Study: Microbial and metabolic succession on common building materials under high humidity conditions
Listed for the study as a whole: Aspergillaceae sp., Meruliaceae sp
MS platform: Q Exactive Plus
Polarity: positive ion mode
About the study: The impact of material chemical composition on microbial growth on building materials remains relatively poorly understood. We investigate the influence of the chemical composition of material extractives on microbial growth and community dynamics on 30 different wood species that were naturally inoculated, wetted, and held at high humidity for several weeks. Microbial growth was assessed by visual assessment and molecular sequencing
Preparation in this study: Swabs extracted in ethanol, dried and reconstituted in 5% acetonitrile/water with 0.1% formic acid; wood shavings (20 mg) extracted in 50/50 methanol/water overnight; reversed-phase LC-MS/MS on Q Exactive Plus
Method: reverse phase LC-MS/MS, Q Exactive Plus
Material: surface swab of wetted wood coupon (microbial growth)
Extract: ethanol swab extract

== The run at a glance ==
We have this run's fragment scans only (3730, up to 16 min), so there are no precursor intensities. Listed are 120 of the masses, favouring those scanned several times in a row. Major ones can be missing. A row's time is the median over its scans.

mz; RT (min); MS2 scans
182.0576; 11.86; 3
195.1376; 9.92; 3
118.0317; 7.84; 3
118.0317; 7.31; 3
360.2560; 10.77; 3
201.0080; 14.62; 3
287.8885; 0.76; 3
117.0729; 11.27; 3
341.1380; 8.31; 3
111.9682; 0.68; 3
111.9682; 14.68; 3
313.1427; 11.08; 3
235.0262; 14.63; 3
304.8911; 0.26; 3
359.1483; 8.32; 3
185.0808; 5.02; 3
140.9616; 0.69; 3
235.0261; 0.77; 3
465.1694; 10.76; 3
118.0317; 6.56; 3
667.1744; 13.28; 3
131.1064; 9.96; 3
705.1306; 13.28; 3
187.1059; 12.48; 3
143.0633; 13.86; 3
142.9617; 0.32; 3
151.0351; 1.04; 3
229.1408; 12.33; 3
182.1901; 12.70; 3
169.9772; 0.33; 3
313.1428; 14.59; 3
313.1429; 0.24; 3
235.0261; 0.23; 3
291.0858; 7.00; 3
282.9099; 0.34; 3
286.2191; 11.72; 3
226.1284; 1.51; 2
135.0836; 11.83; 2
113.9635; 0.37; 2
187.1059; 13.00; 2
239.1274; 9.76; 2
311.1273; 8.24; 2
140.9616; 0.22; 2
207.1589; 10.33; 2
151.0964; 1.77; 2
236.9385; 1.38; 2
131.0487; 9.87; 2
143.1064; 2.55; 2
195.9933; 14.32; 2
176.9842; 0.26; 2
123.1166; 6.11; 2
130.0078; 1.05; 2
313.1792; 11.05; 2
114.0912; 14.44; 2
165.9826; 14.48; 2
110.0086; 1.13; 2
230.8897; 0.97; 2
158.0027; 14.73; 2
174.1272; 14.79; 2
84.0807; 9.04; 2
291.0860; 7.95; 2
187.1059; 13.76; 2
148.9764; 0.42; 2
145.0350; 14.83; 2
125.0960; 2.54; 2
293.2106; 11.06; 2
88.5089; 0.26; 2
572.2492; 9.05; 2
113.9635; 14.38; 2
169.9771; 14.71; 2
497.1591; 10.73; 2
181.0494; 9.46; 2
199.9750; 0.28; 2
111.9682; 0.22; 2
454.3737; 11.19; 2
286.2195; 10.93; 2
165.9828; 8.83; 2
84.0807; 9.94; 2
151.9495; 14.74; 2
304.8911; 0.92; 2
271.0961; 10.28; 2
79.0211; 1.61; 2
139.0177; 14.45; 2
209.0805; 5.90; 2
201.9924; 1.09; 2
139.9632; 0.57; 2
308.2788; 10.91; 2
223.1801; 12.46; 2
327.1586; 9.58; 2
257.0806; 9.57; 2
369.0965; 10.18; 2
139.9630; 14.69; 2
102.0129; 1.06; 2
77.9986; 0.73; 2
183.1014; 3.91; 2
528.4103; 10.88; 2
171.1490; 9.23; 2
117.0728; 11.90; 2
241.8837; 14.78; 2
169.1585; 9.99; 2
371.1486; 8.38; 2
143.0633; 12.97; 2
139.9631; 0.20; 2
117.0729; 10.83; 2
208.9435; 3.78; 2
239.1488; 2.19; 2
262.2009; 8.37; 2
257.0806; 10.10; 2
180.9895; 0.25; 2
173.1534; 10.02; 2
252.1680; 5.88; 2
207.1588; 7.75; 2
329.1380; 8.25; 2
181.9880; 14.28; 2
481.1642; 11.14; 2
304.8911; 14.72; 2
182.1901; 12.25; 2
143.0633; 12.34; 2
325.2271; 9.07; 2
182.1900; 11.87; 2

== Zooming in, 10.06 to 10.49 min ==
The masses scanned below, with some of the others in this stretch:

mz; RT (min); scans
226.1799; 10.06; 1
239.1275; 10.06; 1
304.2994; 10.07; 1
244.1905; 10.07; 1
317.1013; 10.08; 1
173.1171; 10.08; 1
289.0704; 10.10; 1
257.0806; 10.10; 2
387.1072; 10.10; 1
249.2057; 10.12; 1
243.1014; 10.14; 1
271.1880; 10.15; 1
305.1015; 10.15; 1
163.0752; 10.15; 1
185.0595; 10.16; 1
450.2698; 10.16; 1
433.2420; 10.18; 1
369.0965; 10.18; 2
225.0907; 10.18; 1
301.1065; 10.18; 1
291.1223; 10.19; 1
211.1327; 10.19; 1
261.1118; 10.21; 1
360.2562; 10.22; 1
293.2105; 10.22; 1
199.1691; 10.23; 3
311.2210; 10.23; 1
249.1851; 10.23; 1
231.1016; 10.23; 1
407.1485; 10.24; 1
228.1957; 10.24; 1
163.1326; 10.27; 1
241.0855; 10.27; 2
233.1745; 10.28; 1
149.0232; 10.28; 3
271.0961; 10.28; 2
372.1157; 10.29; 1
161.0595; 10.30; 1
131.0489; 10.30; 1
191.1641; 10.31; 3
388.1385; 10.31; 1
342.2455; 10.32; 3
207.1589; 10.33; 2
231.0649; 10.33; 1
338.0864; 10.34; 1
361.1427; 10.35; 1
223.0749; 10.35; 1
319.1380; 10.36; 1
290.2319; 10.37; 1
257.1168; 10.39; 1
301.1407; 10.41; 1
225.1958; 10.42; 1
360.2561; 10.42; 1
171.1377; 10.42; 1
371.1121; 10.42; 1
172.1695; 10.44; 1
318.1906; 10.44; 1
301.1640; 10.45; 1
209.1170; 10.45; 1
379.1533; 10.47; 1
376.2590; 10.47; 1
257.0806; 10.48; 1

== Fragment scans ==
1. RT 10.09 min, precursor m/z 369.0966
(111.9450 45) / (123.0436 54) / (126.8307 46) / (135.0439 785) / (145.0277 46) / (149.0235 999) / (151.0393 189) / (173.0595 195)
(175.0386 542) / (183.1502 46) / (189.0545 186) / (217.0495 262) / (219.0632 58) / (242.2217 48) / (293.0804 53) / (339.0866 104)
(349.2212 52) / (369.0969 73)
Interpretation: Ion formula C20H17O7+; adduct and structure open.
Annotated peaks: m/z 123.0436 C7H7O2+ | m/z 135.0439 C8H7O2+ | m/z 145.0277 C9H5O2+ | m/z 149.0235 C8H5O3+ | m/z 151.0393 C8H7O3+ | m/z 173.0595 C11H9O2+ loss of C9H8O5 | m/z 175.0386 C10H7O3+ loss of C10H10O4 | m/z 189.0545 C11H9O3+ loss of C9H8O4 | m/z 217.0495 C12H9O4+ loss of C8H8O3 | m/z 293.0804 C18H13O4+ loss of C2H4O3 | m/z 339.0866 C19H15O6+ loss of CH2O | m/z 369.0969 C20H17O7+ (precursor)

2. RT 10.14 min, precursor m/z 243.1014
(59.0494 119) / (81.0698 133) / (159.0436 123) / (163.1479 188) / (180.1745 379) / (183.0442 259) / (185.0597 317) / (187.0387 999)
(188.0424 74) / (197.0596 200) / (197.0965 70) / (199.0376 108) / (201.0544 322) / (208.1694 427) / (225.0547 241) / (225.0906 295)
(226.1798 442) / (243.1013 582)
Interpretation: Ion formula C15H15O3+; adduct and structure open.
Annotated peaks: m/z 59.0494 C3H7O+ loss of C12H8O2 | m/z 81.0698 C6H9+ loss of C9H6O3 | m/z 159.0436 C10H7O2+ loss of C5H8O | m/z 183.0442 C12H7O2+ loss of C3H8O | m/z 185.0597 C12H9O2+ loss of C3H6O | m/z 187.0387 C11H7O3+ loss of C4H8 | m/z 197.0596 C13H9O2+ loss of C2H6O | m/z 197.0965 C14H13O+ loss of CH2O2 | m/z 201.0544 C12H9O3+ loss of C3H6 | m/z 225.0906 C15H13O2+ loss of H2O | m/z 243.1013 C15H15O3+ (precursor)
Ranked candidates for C15H14O3 [M+H]+: lapachol, CC(C)=CCC1=C(O)c2ccccc2C(=O)C1=O (0.38) | alpha-Lapachone, CC1(C)CCC2=C(O1)C(=O)c1ccccc1C2=O (0.06) | none of these (0.56)

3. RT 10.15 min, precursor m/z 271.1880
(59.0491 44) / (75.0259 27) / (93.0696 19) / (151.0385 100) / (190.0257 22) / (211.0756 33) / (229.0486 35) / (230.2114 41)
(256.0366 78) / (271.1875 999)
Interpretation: Fragments with one fitting formula: 59.0491 C3H7O+.

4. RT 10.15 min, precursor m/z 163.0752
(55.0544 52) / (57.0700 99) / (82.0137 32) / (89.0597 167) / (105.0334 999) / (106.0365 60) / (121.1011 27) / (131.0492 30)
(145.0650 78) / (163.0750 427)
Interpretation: Ion formula C10H11O2+; adduct and structure open.
Annotated peaks: m/z 55.0544 C4H7+ loss of C6H4O2 | m/z 105.0334 C7H5O+ loss of C3H6O | m/z 145.0650 C10H9O+ loss of H2O | m/z 163.0750 C10H11O2+ (precursor)

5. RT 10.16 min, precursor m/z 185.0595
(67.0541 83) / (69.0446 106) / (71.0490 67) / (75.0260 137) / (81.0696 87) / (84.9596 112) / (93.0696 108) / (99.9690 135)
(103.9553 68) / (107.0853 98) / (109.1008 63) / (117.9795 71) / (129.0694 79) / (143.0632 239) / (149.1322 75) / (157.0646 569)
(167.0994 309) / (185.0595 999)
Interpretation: Ion formula probably C12H9O2+.

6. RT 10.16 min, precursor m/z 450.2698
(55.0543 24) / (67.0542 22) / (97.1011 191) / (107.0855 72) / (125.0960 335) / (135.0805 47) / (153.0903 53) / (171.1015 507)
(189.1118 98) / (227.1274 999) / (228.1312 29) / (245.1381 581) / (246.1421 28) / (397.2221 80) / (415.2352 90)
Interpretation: Ion formula probably C21H40NO9+.
Annotated peaks: m/z 97.1011 C7H13+ | m/z 107.0855 C8H11+ | m/z 125.0960 C8H13O+ | m/z 135.0805 C9H11O+ | m/z 153.0903 C9H13O2+ | m/z 171.1015 C9H15O3+ | m/z 189.1118 C9H17O4+ | m/z 227.1274 C12H19O4+ | m/z 245.1381 C12H21O5+ | m/z 397.2221 C21H33O7+ loss of 2 H2O + NH3

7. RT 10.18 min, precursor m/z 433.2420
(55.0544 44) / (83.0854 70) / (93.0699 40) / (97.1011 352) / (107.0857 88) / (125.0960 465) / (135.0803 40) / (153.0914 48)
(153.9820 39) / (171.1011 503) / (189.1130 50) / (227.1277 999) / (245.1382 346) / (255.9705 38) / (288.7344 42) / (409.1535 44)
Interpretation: Ion formula probably C21H37O9+.
Annotated peaks: m/z 55.0544 C4H7+ | m/z 83.0854 C6H11+ | m/z 97.1011 C7H13+ | m/z 107.0857 C8H11+ | m/z 125.0960 C8H13O+ | m/z 135.0803 C9H11O+ | m/z 153.0914 C9H13O2+ | m/z 171.1011 C9H15O3+ | m/z 227.1277 C12H19O4+ | m/z 245.1382 C12H21O5+ loss of C9H16O4

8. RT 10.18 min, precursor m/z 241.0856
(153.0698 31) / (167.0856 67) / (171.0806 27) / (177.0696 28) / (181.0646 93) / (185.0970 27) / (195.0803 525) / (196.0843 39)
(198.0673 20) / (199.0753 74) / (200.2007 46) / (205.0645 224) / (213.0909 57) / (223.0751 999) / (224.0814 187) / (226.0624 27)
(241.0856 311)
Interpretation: Ion formula C15H13O3+; adduct and structure open.
Annotated peaks: m/z 167.0856 C13H11+ loss of C2H2O3 | m/z 181.0646 C13H9O+ loss of C2H4O2 | m/z 195.0803 C14H11O+ loss of CH2O2 | m/z 199.0753 C13H11O2+ loss of C2H2O | m/z 205.0645 C15H9O+ loss of 2 H2O | m/z 213.0909 C14H13O2+ loss of CO | m/z 223.0751 C15H11O2+ loss of H2O | m/z 241.0856 C15H13O3+ (precursor)

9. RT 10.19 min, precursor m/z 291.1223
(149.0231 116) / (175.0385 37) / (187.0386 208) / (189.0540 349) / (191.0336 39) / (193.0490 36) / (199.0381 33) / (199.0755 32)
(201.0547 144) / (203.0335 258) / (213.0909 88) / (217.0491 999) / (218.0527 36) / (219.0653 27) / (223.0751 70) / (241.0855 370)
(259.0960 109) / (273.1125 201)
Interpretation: Ion C16H19O5+, likely [M+H]+ of C16H18O5; structure open.
Annotated peaks: m/z 149.0231 C8H5O3+ loss of C8H14O2 | m/z 187.0386 C11H7O3+ loss of C5H12O2 | m/z 189.0540 C11H9O3+ loss of C5H10O2 | m/z 201.0547 C12H9O3+ loss of C4H10O2 | m/z 203.0335 C11H7O4+ loss of C5H12O | m/z 213.0909 C14H13O2+ loss of C2H6O3 | m/z 217.0491 C12H9O4+ loss of C4H10O | m/z 223.0751 C15H11O2+ | m/z 241.0855 C15H13O3+ | m/z 259.0960 C15H15O4+ loss of CH4O | m/z 273.1125 C16H17O4+ loss of H2O

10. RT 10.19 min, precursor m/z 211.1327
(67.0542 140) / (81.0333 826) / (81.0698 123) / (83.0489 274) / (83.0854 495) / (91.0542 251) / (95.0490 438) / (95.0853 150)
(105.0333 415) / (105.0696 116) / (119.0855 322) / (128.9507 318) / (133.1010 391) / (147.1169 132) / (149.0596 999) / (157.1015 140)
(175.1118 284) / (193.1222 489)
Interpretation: Ion formula C12H19O3+; adduct and structure open.
Annotated peaks: m/z 67.0542 C5H7+ loss of C7H12O3 | m/z 81.0333 C5H5O+ loss of C7H14O2 | m/z 81.0698 C6H9+ loss of C6H10O3 | m/z 83.0489 C5H7O+ loss of C7H12O2 | m/z 83.0854 C6H11+ loss of C6H8O3 | m/z 91.0542 C7H7+ loss of C5H12O3 | m/z 95.0490 C6H7O+ loss of C6H12O2 | m/z 95.0853 C7H11+ loss of C5H8O3 | m/z 105.0333 C7H5O+ | m/z 105.0696 C8H9+ loss of C4H10O3 | m/z 119.0855 C9H11+ loss of C3H8O3 | m/z 133.1010 C10H13+ loss of C2H6O3 | m/z 147.1169 C11H15+ loss of CH2O2 + H2O | m/z 149.0596 C9H9O2+ | m/z 157.1015 C12H13+ loss of 3 H2O | m/z 175.1118 C12H15O+ loss of 2 H2O | m/z 193.1222 C12H17O2+ loss of H2O

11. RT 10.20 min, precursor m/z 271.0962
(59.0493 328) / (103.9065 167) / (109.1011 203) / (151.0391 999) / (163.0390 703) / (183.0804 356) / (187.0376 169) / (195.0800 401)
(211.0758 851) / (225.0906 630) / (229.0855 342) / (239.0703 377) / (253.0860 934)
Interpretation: Ion formula C16H15O4+; adduct and structure open.
Annotated peaks: m/z 59.0493 C3H7O+ | m/z 151.0391 C8H7O3+ loss of C8H8O | m/z 163.0390 C9H7O3+ loss of C7H8O | m/z 183.0804 C13H11O+ loss of C3H4O3 | m/z 195.0800 C14H11O+ loss of C2H4O3 | m/z 211.0758 C14H11O2+ loss of C2H4O2 | m/z 225.0906 C15H13O2+ loss of CH2O2 | m/z 229.0855 C14H13O3+ loss of C2H2O | m/z 239.0703 C15H11O3+ loss of CH4O | m/z 253.0860 C16H13O3+ loss of H2O

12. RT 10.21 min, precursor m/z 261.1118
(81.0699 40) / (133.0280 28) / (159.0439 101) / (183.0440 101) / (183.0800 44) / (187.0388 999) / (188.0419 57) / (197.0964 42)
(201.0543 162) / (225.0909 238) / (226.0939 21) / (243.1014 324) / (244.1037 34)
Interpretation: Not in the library, but it fragments like Lapachol (CC(C)=CCC1=C(O)C(=O)c2ccccc2C1=O) offset by +18.0106 = +H2O. That gives C15H17O4+. Most simply water added: a hydrated form, or a less dehydrated ion of the same compound, position undetermined. The formula is firmer than the structure.
Annotated peaks: m/z 159.0439 C10H7O2+ loss of C5H10O2 | m/z 183.0440 C12H7O2+ | m/z 187.0388 C11H7O3+ loss of C4H10O | m/z 197.0964 C14H13O+ loss of CH2O2 + H2O | m/z 201.0543 C12H9O3+ loss of C3H8O | m/z 225.0909 C15H13O2+ loss of 2 H2O | m/z 243.1014 C15H15O3+ loss of H2O

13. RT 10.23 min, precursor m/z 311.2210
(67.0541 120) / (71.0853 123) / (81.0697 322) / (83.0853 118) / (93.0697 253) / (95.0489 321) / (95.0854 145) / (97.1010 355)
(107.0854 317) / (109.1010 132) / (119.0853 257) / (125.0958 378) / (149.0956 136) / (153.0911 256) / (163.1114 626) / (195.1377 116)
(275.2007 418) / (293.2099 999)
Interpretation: Ion formula C18H31O4+; adduct and structure open.
Annotated peaks: m/z 67.0541 C5H7+ | m/z 71.0853 C5H11+ | m/z 81.0697 C6H9+ | m/z 83.0853 C6H11+ | m/z 93.0697 C7H9+ | m/z 95.0489 C6H7O+ | m/z 95.0854 C7H11+ | m/z 97.1010 C7H13+ | m/z 107.0854 C8H11+ | m/z 109.1010 C8H13+ | m/z 119.0853 C9H11+ loss of C9H20O4 | m/z 125.0958 C8H13O+ loss of C10H18O3 | m/z 149.0956 C10H13O+ loss of C8H18O3 | m/z 153.0911 C9H13O2+ loss of C9H18O2 | m/z 163.1114 C11H15O+ loss of C7H16O3 | m/z 195.1377 C12H19O2+ loss of C6H12O2 | m/z 275.2007 C18H27O2+ loss of 2 H2O | m/z 293.2099 C18H29O3+ loss of H2O

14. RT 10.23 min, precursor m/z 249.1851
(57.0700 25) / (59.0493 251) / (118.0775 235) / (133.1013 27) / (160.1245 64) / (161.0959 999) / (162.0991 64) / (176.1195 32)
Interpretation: Ion formula C16H25O2+; adduct and structure open. Possibly formed in the source.
Annotated peaks: m/z 59.0493 C3H7O+ loss of C13H18O | m/z 118.0775 C9H10+• | m/z 161.0959 C11H13O+ loss of C5H12O

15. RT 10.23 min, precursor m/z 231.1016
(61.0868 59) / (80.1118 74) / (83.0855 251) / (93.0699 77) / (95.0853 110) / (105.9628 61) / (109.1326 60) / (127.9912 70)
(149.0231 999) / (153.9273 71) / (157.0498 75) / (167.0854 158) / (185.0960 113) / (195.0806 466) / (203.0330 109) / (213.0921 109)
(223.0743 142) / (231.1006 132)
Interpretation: Ion formula C14H15O3+; adduct and structure open.
Annotated peaks: m/z 83.0855 C6H11+ loss of C8H4O3 | m/z 93.0699 C7H9+ loss of C7H6O3 | m/z 95.0853 C7H11+ loss of C7H4O3 | m/z 149.0231 C8H5O3+ loss of C6H10 | m/z 167.0854 C13H11+ loss of CH2O2 + H2O | m/z 185.0960 C13H13O+ loss of CH2O2 | m/z 195.0806 C14H11O+ loss of 2 H2O | m/z 231.1006 C14H15O3+ (precursor)
Ranked candidates for C14H14O3 [M+H]+: spiro[cyclohexane-1,3'-isochromene]-1',4'-dione, O=C1OC2(CCCCC2)C(=O)c2ccccc21 (0.13) | none of these (0.87)

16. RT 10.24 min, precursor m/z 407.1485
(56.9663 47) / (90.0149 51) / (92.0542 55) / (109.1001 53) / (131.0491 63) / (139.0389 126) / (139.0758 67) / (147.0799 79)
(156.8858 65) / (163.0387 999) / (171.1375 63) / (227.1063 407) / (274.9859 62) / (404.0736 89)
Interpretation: Ion formula probably C24H23O6+.
Annotated peaks: m/z 109.1001 C8H13+ | m/z 131.0491 C9H7O+ | m/z 139.0389 C7H7O3+ | m/z 139.0758 C8H11O2+ | m/z 147.0799 C10H11O+ | m/z 163.0387 C9H7O3+ | m/z 227.1063 C15H15O2+ loss of C9H8O4

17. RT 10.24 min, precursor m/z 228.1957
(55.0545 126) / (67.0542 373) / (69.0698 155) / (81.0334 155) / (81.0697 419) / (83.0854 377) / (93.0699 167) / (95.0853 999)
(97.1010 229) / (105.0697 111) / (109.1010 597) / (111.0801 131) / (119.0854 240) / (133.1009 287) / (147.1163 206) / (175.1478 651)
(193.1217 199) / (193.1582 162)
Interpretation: Ion formula C13H26NO2+; adduct and structure open. Class: Fatty Acyls.
Annotated peaks: m/z 55.0545 C4H7+ loss of C9H19NO2 | m/z 67.0542 C5H7+ loss of C8H19NO2 | m/z 69.0698 C5H9+ loss of C8H17NO2 | m/z 81.0334 C5H5O+ | m/z 81.0697 C6H9+ loss of C7H17NO2 | m/z 83.0854 C6H11+ loss of C7H15NO2 | m/z 93.0699 C7H9+ | m/z 95.0853 C7H11+ loss of C6H15NO2 | m/z 97.1010 C7H13+ loss of C6H13NO2 | m/z 105.0697 C8H9+ | m/z 109.1010 C8H13+ loss of C5H13NO2 | m/z 111.0801 C7H11O+ loss of C6H15NO | m/z 119.0854 C9H11+ | m/z 133.1009 C10H13+ | m/z 147.1163 C11H15+ | m/z 175.1478 C13H19+ loss of 2 H2O + NH3 | m/z 193.1582 C13H21O+ loss of H2O + NH3

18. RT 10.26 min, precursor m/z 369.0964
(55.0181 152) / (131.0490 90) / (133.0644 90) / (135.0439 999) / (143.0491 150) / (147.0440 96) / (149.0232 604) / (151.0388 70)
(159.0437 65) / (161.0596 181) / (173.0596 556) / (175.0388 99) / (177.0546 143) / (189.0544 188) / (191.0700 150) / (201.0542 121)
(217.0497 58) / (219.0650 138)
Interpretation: Ion formula C20H17O7+; adduct and structure open. Class: Furanoid lignans.
Annotated peaks: m/z 55.0181 C3H3O+ | m/z 131.0490 C9H7O+ | m/z 133.0644 C9H9O+ | m/z 135.0439 C8H7O2+ | m/z 143.0491 C10H7O+ | m/z 147.0440 C9H7O2+ | m/z 149.0232 C8H5O3+ | m/z 151.0388 C8H7O3+ | m/z 159.0437 C10H7O2+ | m/z 161.0596 C10H9O2+ | m/z 173.0596 C11H9O2+ loss of C9H8O5 | m/z 175.0388 C10H7O3+ loss of C10H10O4 | m/z 177.0546 C10H9O3+ loss of C10H8O4 | m/z 189.0544 C11H9O3+ loss of C9H8O4 | m/z 191.0700 C11H11O3+ loss of C9H6O4 | m/z 201.0542 C12H9O3+ loss of C8H8O4 | m/z 217.0497 C12H9O4+ loss of C8H8O3 | m/z 219.0650 C12H11O4+ loss of C8H6O3

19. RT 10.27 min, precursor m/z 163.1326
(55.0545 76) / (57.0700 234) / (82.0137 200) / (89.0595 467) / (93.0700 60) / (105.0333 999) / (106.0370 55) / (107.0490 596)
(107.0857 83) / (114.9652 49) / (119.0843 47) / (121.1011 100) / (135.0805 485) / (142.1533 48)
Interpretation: Ion C8H19O3+, likely [M+H]+ of C8H18O3; structure open. Some main peaks are unassigned, so the spectrum may be mixed.

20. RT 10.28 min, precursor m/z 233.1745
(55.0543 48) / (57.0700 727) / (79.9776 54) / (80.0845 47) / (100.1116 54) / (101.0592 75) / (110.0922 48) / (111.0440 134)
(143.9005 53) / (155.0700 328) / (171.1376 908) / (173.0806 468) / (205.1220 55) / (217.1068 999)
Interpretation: Ion C12H25O4+, likely [M+H]+ of C12H24O4; structure open. Some main peaks are unassigned, so the spectrum may be mixed.

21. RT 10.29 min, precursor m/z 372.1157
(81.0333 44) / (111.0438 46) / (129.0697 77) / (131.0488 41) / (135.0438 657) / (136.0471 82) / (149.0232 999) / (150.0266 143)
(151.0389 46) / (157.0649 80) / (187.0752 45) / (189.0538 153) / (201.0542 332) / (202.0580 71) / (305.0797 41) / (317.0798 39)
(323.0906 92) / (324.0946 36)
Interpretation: Fragments with one fitting formula: 129.0697 C10H9+.

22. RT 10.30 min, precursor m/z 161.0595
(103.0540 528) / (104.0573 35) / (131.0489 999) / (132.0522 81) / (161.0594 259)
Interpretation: Ion formula C10H9O2+; adduct and structure open.
Annotated peaks: m/z 103.0540 C8H7+ loss of C2H2O2 | m/z 131.0489 C9H7O+ loss of CH2O | m/z 161.0594 C10H9O2+ (precursor)

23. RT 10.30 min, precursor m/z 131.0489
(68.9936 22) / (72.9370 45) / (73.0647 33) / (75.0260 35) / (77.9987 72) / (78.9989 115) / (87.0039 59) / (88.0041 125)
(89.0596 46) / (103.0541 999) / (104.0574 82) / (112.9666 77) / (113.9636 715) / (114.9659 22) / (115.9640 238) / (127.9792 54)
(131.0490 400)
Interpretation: Ion formula C9H7O+; adduct and structure open. Possibly formed in the source.

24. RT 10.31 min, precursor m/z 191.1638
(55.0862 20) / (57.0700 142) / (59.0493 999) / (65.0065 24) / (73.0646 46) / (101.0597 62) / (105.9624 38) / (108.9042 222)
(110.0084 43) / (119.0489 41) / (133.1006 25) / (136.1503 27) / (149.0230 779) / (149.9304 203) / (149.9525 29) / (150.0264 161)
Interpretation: Ion C10H23O3+, likely [M+H]+ of C10H22O3; structure open. Some main peaks are unassigned, so the spectrum may be mixed.

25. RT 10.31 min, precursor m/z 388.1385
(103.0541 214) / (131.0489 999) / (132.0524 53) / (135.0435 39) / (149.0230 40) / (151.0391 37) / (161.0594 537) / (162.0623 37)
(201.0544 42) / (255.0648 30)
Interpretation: Ion formula probably C20H22NO7+.
Annotated peaks: m/z 103.0541 C8H7+ | m/z 131.0489 C9H7O+ | m/z 149.0230 C8H5O3+ | m/z 161.0594 C10H9O2+ | m/z 201.0544 C12H9O3+ loss of C8H13NO4

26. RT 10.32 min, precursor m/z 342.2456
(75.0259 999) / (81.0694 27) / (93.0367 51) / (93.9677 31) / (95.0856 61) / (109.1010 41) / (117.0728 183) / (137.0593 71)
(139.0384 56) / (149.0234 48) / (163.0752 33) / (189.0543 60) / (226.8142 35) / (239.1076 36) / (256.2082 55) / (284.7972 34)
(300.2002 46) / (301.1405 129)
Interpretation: Ion formula probably C19H36NO2S+. A better scan would help confirm this.
Annotated peaks: m/z 75.0259 C3H7S+ | m/z 93.0367 C3H9OS+ | m/z 95.0856 C7H11+ | m/z 109.1010 C8H13+ | m/z 117.0728 C6H13S+ | m/z 137.0593 C8H9O2+ | m/z 256.2082 C15H30NS+ loss of C4H6O2

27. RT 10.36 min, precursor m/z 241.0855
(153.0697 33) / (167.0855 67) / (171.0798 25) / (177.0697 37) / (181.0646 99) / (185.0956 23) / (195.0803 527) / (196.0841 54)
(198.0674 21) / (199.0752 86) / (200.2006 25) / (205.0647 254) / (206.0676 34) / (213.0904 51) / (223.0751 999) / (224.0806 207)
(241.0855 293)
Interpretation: Ion C15H13O3+, likely [M+H]+ of C15H12O3; structure open.
Annotated peaks: m/z 167.0855 C13H11+ loss of C2H2O3 | m/z 181.0646 C13H9O+ loss of C2H4O2 | m/z 195.0803 C14H11O+ loss of CH2O2 | m/z 199.0752 C13H11O2+ loss of C2H2O | m/z 205.0647 C15H9O+ loss of 2 H2O | m/z 213.0904 C14H13O2+ loss of CO | m/z 223.0751 C15H11O2+ loss of H2O | m/z 241.0855 C15H13O3+ (precursor)
Ranked candidates for C15H12O3 [M+H]+: Xyloidone, CC1(C)C=CC2=C(O1)C(=O)c1ccccc1C2=O (0.27) | CC=CC1CC2=C(O1)C(=O)c1ccccc1C2=O (0.08) | CC1(C)C=CC2=C(O1)c1ccccc1C(=O)C2=O (0.05) | CC12CC3=C(CC1O2)C(=O)c1ccccc1C3=O (0.04) | C=C(C)C1(C)OC2=C1C(=O)c1ccccc1C2=O (in silico) (0.03) | none of these (0.53)

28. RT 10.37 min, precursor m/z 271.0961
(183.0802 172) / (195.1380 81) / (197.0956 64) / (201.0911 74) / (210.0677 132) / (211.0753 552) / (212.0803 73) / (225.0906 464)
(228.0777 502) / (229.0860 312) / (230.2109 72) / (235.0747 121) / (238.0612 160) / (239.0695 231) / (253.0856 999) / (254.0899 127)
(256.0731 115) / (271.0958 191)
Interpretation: Ion formula C16H15O4+; adduct and structure open.
Annotated peaks: m/z 183.0802 C13H11O+ loss of C3H4O3 | m/z 197.0956 C14H13O+ loss of C2H2O3 | m/z 201.0911 C13H13O2+ loss of C3H2O2 | m/z 210.0677 C14H10O2+• | m/z 211.0753 C14H11O2+ loss of C2H4O2 | m/z 225.0906 C15H13O2+ loss of CH2O2 | m/z 228.0777 C14H12O3+• | m/z 229.0860 C14H13O3+ loss of C2H2O | m/z 235.0747 C16H11O2+ loss of 2 H2O | m/z 238.0612 C15H10O3+• | m/z 239.0695 C15H11O3+ loss of CH4O | m/z 253.0856 C16H13O3+ loss of H2O | m/z 256.0731 C15H12O4+• | m/z 271.0958 C16H15O4+ (precursor)

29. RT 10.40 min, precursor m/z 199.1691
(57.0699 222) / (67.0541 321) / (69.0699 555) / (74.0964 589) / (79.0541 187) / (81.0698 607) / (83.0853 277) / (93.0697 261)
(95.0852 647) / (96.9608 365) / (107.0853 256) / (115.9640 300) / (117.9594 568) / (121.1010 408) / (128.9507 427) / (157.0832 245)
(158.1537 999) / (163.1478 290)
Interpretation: Ion C12H23O2+, likely [M+H]+ of C12H22O2; structure open.
Annotated peaks: m/z 57.0699 C4H9+ loss of C8H14O2 | m/z 67.0541 C5H7+ loss of C7H16O2 | m/z 69.0699 C5H9+ loss of C7H14O2 | m/z 79.0541 C6H7+ | m/z 81.0698 C6H9+ loss of C6H14O2 | m/z 83.0853 C6H11+ loss of C6H12O2 | m/z 93.0697 C7H9+ | m/z 95.0852 C7H11+ loss of C5H12O2 | m/z 107.0853 C8H11+ | m/z 121.1010 C9H13+ | m/z 163.1478 C12H19+ loss of 2 H2O

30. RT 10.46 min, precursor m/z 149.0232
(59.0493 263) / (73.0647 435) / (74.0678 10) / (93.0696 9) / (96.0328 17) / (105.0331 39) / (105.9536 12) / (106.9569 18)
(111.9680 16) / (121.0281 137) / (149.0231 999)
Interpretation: Ion formula C8H5O3+; adduct and structure open. Possibly formed in the source.

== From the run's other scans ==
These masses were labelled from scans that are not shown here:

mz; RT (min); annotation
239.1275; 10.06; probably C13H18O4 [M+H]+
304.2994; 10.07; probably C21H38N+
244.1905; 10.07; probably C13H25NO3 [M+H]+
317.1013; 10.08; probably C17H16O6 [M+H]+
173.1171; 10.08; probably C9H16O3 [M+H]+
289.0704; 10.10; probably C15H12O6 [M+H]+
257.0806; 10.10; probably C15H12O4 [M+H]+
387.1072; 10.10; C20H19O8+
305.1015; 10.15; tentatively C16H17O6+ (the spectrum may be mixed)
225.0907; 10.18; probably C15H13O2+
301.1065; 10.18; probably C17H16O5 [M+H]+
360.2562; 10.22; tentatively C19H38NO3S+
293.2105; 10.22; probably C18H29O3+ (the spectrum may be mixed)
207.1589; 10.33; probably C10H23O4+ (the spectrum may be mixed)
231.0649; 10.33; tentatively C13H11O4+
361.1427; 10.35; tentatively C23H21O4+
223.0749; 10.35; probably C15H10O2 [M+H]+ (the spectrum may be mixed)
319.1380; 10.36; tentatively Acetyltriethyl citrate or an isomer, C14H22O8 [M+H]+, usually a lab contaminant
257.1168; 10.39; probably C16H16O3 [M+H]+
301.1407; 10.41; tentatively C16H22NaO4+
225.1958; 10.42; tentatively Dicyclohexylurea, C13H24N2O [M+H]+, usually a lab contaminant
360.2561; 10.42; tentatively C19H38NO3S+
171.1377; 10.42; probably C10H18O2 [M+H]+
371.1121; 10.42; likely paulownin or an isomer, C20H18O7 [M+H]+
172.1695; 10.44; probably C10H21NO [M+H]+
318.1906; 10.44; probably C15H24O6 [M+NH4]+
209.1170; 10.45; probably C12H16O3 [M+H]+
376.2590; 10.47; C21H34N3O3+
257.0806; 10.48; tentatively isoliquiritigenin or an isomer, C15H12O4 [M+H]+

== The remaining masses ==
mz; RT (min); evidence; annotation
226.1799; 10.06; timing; probably [M+H-H2O]+ of the molecule that gives 244.1905 (C13H25NO3)
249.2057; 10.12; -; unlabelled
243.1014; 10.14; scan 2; C15H15O3+
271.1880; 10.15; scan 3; unlabelled
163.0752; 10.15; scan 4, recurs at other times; C10H11O2+ (perhaps background, or a peak's tail)
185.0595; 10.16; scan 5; tentatively C12H9O2+
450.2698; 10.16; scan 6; tentatively C21H40NO9+
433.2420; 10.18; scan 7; tentatively C21H37O9+
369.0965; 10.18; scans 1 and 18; C20H17O7+
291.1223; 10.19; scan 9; probably C16H18O5 [M+H]+
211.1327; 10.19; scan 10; C12H19O3+
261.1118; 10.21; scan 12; C15H17O4+
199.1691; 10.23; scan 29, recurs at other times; probably C12H22O2 [M+H]+ (perhaps background, or a peak's tail)
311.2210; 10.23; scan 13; C18H31O4+
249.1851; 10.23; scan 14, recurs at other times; C16H25O2+ (perhaps background, or a peak's tail)
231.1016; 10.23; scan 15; C14H15O3+
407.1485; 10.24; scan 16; tentatively C24H23O6+
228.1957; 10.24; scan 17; C13H26NO2+
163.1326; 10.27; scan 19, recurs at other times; probably C8H18O3 [M+H]+ (the spectrum may be mixed) (perhaps background, or a peak's tail)
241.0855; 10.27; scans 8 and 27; probably C15H12O3 [M+H]+
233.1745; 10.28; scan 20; probably C12H24O4 [M+H]+ (the spectrum may be mixed)
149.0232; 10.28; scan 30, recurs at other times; probably C8H5O3+ (perhaps background, or a peak's tail)
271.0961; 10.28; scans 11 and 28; C16H15O4+
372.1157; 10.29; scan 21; unlabelled
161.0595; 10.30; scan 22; C10H9O2+
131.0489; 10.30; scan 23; probably C9H7O+
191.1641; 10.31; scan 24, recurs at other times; probably C10H22O3 [M+H]+ (the spectrum may be mixed) (perhaps background, or a peak's tail)
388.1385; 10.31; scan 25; tentatively C20H22NO7+
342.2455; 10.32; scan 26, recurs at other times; tentatively C19H36NO2S+ (perhaps background, or a peak's tail)
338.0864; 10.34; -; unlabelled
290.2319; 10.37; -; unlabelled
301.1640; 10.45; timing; probably [M+H]+ of the molecule that gives 318.1906 (C15H24O6)
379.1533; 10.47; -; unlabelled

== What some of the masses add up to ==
- At 10.07 min, 2 masses probably come from one molecule, C13H25NO3: 244.1905 [M+H]+ and 226.1799 [M+H-H2O]+.
- At 10.44 min, 2 masses probably come from one molecule, C15H24O6: 318.1906 [M+NH4]+ and 301.1640 [M+H]+.